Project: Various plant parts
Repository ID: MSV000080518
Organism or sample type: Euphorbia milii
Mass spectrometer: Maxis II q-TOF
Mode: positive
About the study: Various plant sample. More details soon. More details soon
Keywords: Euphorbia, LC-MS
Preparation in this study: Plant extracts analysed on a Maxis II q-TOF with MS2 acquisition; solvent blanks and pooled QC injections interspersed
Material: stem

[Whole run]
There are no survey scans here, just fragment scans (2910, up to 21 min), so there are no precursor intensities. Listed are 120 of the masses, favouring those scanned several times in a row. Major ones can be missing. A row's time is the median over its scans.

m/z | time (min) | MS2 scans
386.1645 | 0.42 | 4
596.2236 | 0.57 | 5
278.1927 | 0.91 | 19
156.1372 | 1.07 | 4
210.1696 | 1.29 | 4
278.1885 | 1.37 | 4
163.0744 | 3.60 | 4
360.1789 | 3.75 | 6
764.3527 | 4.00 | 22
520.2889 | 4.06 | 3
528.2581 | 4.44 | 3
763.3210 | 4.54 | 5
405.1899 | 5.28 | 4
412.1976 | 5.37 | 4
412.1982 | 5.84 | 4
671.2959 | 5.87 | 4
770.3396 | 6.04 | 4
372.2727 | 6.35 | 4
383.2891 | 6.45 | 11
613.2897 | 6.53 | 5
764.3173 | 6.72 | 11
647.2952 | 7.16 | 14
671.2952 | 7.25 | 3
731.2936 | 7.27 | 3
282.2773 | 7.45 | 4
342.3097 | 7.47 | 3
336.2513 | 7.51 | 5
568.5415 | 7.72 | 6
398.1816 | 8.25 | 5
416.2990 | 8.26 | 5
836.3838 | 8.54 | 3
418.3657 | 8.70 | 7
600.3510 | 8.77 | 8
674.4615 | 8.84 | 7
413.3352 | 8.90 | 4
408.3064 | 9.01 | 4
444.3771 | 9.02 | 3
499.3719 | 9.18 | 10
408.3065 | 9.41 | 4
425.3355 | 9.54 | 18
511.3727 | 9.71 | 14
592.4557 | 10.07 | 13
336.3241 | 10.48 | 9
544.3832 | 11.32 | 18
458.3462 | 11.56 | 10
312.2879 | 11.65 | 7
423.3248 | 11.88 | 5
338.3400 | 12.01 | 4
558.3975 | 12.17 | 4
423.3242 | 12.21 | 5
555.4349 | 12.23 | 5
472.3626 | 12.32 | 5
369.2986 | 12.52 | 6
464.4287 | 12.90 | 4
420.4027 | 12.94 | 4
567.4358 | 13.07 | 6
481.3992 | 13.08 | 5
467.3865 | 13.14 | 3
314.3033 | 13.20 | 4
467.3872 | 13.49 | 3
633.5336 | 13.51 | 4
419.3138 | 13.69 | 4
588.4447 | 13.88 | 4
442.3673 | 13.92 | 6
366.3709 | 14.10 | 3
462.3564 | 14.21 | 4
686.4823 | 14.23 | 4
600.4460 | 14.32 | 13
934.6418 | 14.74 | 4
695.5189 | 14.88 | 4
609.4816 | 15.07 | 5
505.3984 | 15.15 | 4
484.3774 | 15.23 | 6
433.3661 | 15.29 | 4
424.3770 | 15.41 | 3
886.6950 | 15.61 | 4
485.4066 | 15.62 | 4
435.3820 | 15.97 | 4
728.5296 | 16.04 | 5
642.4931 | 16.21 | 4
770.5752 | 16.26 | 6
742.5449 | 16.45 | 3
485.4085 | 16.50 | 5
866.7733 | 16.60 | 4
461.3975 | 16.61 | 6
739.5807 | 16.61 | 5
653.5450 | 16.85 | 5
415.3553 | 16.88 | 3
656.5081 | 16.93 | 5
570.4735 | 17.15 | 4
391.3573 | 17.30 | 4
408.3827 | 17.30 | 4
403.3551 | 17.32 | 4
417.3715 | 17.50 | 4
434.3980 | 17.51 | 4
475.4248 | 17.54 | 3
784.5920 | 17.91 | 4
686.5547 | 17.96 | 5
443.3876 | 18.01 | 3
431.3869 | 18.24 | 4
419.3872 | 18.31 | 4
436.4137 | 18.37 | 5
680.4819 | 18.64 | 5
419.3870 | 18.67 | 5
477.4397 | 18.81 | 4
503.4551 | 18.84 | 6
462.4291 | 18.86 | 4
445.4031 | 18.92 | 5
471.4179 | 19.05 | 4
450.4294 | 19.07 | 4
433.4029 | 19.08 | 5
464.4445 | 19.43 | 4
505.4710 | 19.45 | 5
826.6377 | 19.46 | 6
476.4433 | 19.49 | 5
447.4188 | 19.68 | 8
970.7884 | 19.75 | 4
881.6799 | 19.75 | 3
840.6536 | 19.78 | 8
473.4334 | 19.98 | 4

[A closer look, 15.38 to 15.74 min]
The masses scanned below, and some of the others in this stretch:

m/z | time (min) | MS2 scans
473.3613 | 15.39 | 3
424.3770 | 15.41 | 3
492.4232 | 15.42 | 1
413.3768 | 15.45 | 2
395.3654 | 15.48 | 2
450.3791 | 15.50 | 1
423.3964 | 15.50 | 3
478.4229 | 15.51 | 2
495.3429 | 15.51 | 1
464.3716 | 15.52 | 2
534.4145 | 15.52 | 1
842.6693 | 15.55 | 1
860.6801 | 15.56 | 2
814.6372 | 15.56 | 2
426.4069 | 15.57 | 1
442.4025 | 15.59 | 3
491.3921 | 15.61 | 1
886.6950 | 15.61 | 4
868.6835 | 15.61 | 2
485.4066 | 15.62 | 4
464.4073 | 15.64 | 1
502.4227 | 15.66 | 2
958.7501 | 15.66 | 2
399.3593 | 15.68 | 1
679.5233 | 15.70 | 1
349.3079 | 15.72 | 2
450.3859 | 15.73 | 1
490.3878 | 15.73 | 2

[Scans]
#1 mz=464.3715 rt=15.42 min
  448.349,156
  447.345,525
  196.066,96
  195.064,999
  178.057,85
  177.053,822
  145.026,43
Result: Tentatively octadecyl (E)-3-(4-hydroxy-3-methoxyphenyl)prop-2-enoate, CCCCCCCCCCCCCCCCCCOC(=O)C=Cc1ccc(O)c(OC)c1 or a related isomer (C28H46O4, [M+NH4]+). Class: Cinnamic acids and derivatives.
Structure candidates for C28H46O4 [M+NH4]+, most likely first: octadecyl (E)-3-(4-hydroxy-3-methoxyphenyl)prop-2-enoate, CCCCCCCCCCCCCCCCCCOC(=O)C=Cc1ccc(O)c(OC)c1, p=23%; COc1cc(C=CC(=O)OCCCCCCCCCCCCCCCC(C)C)ccc1O, p=8%; not listed, p=69%
Annotated peaks: 177.053 C10H9O3+; 195.064 C10H11O4+; 447.345 C28H47O4+ (loss of NH3)

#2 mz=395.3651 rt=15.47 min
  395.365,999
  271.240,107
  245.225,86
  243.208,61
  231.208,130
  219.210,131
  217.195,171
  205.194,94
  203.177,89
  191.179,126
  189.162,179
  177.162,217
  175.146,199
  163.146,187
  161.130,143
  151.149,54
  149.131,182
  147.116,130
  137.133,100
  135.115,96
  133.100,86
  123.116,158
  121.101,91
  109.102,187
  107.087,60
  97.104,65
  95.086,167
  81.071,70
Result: Ion formula probably C29H47+. This ion alone may not settle the call.
Annotated peaks: 81.071 C6H9+; 95.086 C7H11+; 109.102 C8H13+; 121.101 C9H13+; 123.116 C9H15+; 133.100 C10H13+; 135.115 C10H15+; 137.133 C10H17+; 147.116 C11H15+; 149.131 C11H17+; 151.149 C11H19+; 175.146 C13H19+; 177.162 C13H21+; 189.162 C14H21+; 191.179 C14H23+; 205.194 C15H25+ (loss of C14H22); 217.195 C16H25+ (loss of C13H22); 219.210 C16H27+ (loss of C13H20); 231.208 C17H27+ (loss of C12H20); 243.208 C18H27+ (loss of C11H20); 245.225 C18H29+ (loss of C11H18); 271.240 C20H31+ (loss of C9H16); 395.365 precursor

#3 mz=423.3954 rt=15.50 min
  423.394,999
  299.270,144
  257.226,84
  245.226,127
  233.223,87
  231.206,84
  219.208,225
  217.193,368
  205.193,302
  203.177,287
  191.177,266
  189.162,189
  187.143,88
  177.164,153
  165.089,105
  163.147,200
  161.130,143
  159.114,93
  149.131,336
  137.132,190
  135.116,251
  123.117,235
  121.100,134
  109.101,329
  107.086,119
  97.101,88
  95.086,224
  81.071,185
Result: Ion formula probably C31H51+. This scan alone may not settle the call.
Annotated peaks: 81.071 C6H9+; 95.086 C7H11+; 97.101 C7H13+; 107.086 C8H11+; 109.101 C8H13+; 121.100 C9H13+; 123.117 C9H15+; 135.116 C10H15+; 137.132 C10H17+; 149.131 C11H17+; 163.147 C12H19+; 177.164 C13H21+; 189.162 C14H21+; 191.177 C14H23+; 203.177 C15H23+; 205.193 C15H25+; 217.193 C16H25+; 219.208 C16H27+; 245.226 C18H29+ (loss of C13H22); 257.226 C19H29+ (loss of C12H22); 299.270 C22H35+ (loss of C9H16); 423.394 precursor

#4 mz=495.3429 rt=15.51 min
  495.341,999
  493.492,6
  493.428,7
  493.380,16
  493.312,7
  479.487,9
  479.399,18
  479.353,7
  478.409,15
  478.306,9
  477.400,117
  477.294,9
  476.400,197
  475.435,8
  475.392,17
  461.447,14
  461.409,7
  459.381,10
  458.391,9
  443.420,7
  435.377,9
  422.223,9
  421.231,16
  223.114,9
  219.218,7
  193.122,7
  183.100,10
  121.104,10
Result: Ion formula probably C30H48NaO4+. This ion alone may not settle the call.

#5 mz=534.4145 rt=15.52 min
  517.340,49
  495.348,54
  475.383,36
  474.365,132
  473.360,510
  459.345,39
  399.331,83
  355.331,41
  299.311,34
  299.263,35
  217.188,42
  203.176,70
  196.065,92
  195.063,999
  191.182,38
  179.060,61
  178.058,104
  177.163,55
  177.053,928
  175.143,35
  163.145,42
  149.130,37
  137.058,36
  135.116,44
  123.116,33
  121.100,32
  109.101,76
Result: Ion formula probably C32H56NO5+.
Annotated peaks: 109.101 C8H13+; 135.116 C10H15+; 177.053 C10H9O3+; 177.163 C13H21+; 195.063 C10H11O4+; 355.331 C26H43+ (loss of C6H13NO5); 473.360 C30H49O4+ (loss of C2H7NO)

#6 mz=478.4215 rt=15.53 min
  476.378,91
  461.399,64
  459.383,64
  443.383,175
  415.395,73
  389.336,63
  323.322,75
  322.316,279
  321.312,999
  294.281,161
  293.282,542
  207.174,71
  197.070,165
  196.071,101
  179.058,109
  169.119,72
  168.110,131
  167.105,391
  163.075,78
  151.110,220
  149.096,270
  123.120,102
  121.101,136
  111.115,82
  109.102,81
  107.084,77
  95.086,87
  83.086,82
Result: Mass differences fit H2O + NH3 to 443.383. Fragments with one fitting formula: 111.115 C8H15+, 109.102 C8H13+, 83.086 C6H11+. Formula candidates: C30H56NO3+ 0.20.

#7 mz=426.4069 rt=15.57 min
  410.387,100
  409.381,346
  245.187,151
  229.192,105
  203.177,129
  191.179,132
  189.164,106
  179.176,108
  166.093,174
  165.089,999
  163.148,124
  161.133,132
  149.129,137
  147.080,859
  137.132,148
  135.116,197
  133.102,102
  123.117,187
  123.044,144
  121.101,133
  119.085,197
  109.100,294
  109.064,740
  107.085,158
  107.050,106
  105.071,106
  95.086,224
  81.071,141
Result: Ion formula probably C30H52N+. This ion alone may not settle the call.

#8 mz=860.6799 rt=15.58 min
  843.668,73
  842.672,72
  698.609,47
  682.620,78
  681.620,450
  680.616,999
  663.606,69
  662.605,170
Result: Tentatively the lipid HexCer 42:1;O5 (C48H93NO11, [M+H]+).
Annotated peaks: 662.605 C42H80NO4+ (loss of C6H14O7); 680.616 C42H82NO5+ (loss of C6H12O6); 682.620 C45H80NO3+; 698.609 C45H80NO4+; 842.672 C48H92NO10+ (loss of H2O)

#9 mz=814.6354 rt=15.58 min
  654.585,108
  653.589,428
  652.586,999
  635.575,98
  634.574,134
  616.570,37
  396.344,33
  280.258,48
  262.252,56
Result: Tentatively the lipid HexCer 40:2;O4 (C46H87NO10, [M+H]+).
Annotated peaks: 262.252 C18H32N+; 634.574 C40H76NO4+ (loss of C6H12O6); 635.575 C44H75O2+; 652.586 C40H78NO5+ (loss of C6H10O5); 654.585 C43H76NO3+

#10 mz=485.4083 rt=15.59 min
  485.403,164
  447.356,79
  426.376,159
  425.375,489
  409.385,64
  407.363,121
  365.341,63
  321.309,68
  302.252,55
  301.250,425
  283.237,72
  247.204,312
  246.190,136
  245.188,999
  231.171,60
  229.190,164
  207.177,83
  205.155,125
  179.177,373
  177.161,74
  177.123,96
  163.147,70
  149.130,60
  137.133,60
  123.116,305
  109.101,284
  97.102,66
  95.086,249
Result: Mass differences fit C6H6 to 407.363. Fragments with one fitting formula: 109.101 C8H13+, 97.102 C7H13+, 95.086 C7H11+.

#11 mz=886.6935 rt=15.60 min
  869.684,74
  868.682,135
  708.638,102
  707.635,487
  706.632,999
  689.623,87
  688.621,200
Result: Likely the lipid HexCer 44:2;O5 (C50H95NO11, [M+H]+).
Annotated peaks: 688.621 C44H82NO4+ (loss of C6H14O7); 706.632 C44H84NO5+ (loss of C6H12O6); 868.682 C50H94NO10+ (loss of H2O)

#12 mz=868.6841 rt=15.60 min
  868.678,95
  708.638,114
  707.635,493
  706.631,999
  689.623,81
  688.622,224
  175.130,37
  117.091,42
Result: Comes out with scan 11, and together they fit one molecule, C50H95NO11, as [M+H]+ there and [M+H-H2O]+ here. The ion is then C50H94NO10+.
Annotated peaks: 117.091 C6H13O2+; 688.622 C44H82NO4+ (loss of C6H12O6); 706.631 C44H84NO5+ (loss of C6H10O5); 868.678 precursor

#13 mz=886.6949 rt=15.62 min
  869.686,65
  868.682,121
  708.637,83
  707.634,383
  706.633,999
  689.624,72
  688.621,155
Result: Likely the lipid HexCer 44:2;O5 (C50H95NO11, [M+H]+).
Annotated peaks: 688.621 C44H82NO4+ (loss of C6H14O7); 706.633 C44H84NO5+ (loss of C6H12O6); 868.682 C50H94NO10+ (loss of H2O)

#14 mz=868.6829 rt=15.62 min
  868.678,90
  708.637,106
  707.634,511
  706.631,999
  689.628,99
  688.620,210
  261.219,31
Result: Appears at about the same time as scan 11, and together they fit one molecule, C50H95NO11, as [M+H]+ there and [M+H-H2O]+ here. So this ion is probably C50H94NO10+.
Annotated peaks: 688.620 C44H82NO4+ (loss of C6H12O6); 706.631 C44H84NO5+ (loss of C6H10O5); 707.634 C48H83O3+; 868.678 precursor

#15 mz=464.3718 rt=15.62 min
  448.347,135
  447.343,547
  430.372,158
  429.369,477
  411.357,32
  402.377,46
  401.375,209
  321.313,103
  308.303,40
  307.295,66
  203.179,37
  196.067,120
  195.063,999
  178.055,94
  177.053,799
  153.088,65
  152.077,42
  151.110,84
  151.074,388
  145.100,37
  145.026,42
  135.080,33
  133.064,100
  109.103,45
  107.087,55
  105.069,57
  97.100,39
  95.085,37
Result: C28H50NO4+; most likely C28H46O4 as [M+NH4]+. No structure assigned.
Annotated peaks: 105.069 C8H9+; 109.103 C8H13+; 133.064 C9H9O+; 151.074 C9H11O2+; 151.110 C10H15O+; 177.053 C10H9O3+; 195.063 C10H11O4+; 307.295 C21H39O+ (loss of C7H11NO3); 321.313 C22H41O+ (loss of C6H9NO3); 447.343 C28H47O4+ (loss of NH3)

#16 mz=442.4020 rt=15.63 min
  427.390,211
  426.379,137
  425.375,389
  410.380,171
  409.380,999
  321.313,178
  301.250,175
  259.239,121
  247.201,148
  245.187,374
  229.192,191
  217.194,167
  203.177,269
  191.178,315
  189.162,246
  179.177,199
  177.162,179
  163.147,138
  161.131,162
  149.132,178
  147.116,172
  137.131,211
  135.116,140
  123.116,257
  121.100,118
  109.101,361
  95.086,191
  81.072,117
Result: The ion is C30H52NO+. Class: Prenol lipids.
Annotated peaks: 81.072 C6H9+; 95.086 C7H11+; 109.101 C8H13+; 121.100 C9H13+; 123.116 C9H15+; 135.116 C10H15+; 137.131 C10H17+; 147.116 C11H15+; 149.132 C11H17+; 161.131 C12H17+; 163.147 C12H19+; 177.162 C13H21+; 179.177 C13H23+; 189.162 C14H21+; 191.178 C14H23+; 203.177 C15H23+; 217.194 C16H25+; 229.192 C17H25+; 245.187 C17H25O+ (loss of C13H27N); 259.239 C19H31+ (loss of C11H21NO); 301.250 C21H33O+ (loss of C9H19N); 321.313 C22H41O+ (loss of C8H11N); 425.375 C30H49O+ (loss of NH3)

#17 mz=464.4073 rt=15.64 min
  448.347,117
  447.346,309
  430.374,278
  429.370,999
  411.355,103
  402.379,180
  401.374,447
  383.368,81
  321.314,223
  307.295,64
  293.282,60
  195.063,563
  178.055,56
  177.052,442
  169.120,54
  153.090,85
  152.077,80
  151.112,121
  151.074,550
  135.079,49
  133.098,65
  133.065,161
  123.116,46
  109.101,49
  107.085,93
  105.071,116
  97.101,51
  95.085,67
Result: Ion formula probably C29H54NO3+. This ion alone may not settle the call.
Annotated peaks: 95.085 C7H11+; 97.101 C7H13+; 105.071 C8H9+; 107.085 C8H11+; 109.101 C8H13+; 123.116 C9H15+; 133.065 C9H9O+; 135.079 C9H11O+; 151.074 C9H11O2+; 151.112 C10H15O+; 153.090 C9H13O2+; 169.120 C10H17O2+; 293.282 C20H37O+ (loss of C9H17NO2); 321.314 C22H41O+ (loss of C7H13NO2); 383.368 C28H47+; 401.374 C28H49O+ (loss of CH5NO2); 429.370 C29H49O2+ (loss of H2O + NH3)

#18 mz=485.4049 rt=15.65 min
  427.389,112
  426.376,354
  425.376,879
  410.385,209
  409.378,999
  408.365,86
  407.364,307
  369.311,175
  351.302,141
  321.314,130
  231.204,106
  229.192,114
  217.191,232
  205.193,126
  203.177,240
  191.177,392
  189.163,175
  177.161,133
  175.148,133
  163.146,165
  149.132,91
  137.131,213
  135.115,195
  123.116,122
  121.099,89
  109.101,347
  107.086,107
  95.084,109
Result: Ion formula probably C32H53O3+. This scan alone may not settle the call.
Annotated peaks: 95.084 C7H11+; 107.086 C8H11+; 109.101 C8H13+; 121.099 C9H13+; 123.116 C9H15+; 135.115 C10H15+; 137.131 C10H17+; 149.132 C11H17+; 163.146 C12H19+; 175.148 C13H19+; 189.163 C14H21+; 191.177 C14H23+; 203.177 C15H23+; 205.193 C15H25+; 321.314 C22H41O+ (loss of C10H12O2); 351.302 C26H39+ (loss of C6H14O3); 369.311 C26H41O+ (loss of C6H12O2); 407.364 C30H47+ (loss of C2H6O3); 409.378 C30H49+ (loss of C2H4O3); 425.376 C30H49O+ (loss of C2H4O2); 427.389 C30H51O+ (loss of C2H2O2)

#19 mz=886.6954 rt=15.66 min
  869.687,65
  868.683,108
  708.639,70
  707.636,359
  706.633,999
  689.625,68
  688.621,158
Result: Likely the lipid HexCer 44:2;O5 (C50H95NO11, [M+H]+).
Annotated peaks: 688.621 C44H82NO4+ (loss of C6H14O7); 706.633 C44H84NO5+ (loss of C6H12O6); 868.683 C50H94NO10+ (loss of H2O)

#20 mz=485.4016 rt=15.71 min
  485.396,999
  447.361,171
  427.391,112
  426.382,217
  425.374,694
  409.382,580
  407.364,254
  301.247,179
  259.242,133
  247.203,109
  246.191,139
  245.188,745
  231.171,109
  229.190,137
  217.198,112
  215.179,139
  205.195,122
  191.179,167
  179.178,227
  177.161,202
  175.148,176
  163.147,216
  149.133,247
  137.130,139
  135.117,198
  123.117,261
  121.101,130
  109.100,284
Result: Ion formula probably C32H53O3+.
Annotated peaks: 109.100 C8H13+; 121.101 C9H13+; 123.117 C9H15+; 135.117 C10H15+; 137.130 C10H17+; 149.133 C11H17+; 163.147 C12H19+; 175.148 C13H19+; 179.178 C13H23+; 191.179 C14H23+; 205.195 C15H25+; 215.179 C16H23+; 245.188 C17H25O+; 247.203 C17H27O+; 259.242 C19H31+; 407.364 C30H47+ (loss of C2H6O3); 409.382 C30H49+ (loss of C2H4O3); 425.374 C30H49O+ (loss of C2H4O2); 427.391 C30H51O+ (loss of C2H2O2); 485.396 precursor

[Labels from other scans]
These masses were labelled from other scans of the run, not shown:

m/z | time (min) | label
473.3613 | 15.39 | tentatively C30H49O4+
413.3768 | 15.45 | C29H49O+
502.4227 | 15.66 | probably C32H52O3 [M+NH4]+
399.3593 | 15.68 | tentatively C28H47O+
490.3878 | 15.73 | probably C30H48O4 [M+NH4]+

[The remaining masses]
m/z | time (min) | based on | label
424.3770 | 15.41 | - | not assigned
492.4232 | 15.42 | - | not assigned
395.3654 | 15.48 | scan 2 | tentatively C29H47+
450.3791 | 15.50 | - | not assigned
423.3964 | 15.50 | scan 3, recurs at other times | tentatively C31H51+ (perhaps background, or a peak's tail)
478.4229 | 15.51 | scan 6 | not assigned
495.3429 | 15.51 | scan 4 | tentatively C30H48NaO4+
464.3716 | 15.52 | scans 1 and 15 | tentatively octadecyl (E)-3-(4-hydroxy-3-methoxyphenyl)prop-2-enoate or an isomer, C28H46O4 [M+NH4]+
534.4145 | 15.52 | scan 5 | tentatively C32H56NO5+
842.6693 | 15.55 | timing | probably [M+H-H2O]+ of the molecule that gives 860.6801 (tentatively HexCer 42:1;O5)
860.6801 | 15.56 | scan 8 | tentatively HexCer 42:1;O5, C48H93NO11 [M+H]+
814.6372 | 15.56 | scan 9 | tentatively HexCer 40:2;O4, C46H87NO10 [M+H]+
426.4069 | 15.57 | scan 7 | tentatively C30H52N+
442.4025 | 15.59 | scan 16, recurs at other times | C30H52NO+ (perhaps background, or a peak's tail)
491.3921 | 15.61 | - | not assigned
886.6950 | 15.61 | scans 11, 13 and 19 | likely HexCer 44:2;O5, C50H95NO11 [M+H]+
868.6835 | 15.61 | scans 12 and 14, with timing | probably [M+H-H2O]+ of the molecule that gives 886.6950 (likely HexCer 44:2;O5)
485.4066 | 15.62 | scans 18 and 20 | tentatively C32H53O3+
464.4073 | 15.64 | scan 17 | tentatively C29H54NO3+
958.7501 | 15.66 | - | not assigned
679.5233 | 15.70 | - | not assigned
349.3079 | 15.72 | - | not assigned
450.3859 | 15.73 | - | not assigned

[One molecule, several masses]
- At 15.56 min, 2 masses probably come from one molecule, tentatively HexCer 42:1;O5 (C48H93NO11): 860.6801 [M+H]+ and 842.6693 [M+H-H2O]+.
- At 15.61 min, 2 masses probably come from one molecule, likely HexCer 44:2;O5 (C50H95NO11): 886.6950 [M+H]+ and 868.6835 [M+H-H2O]+.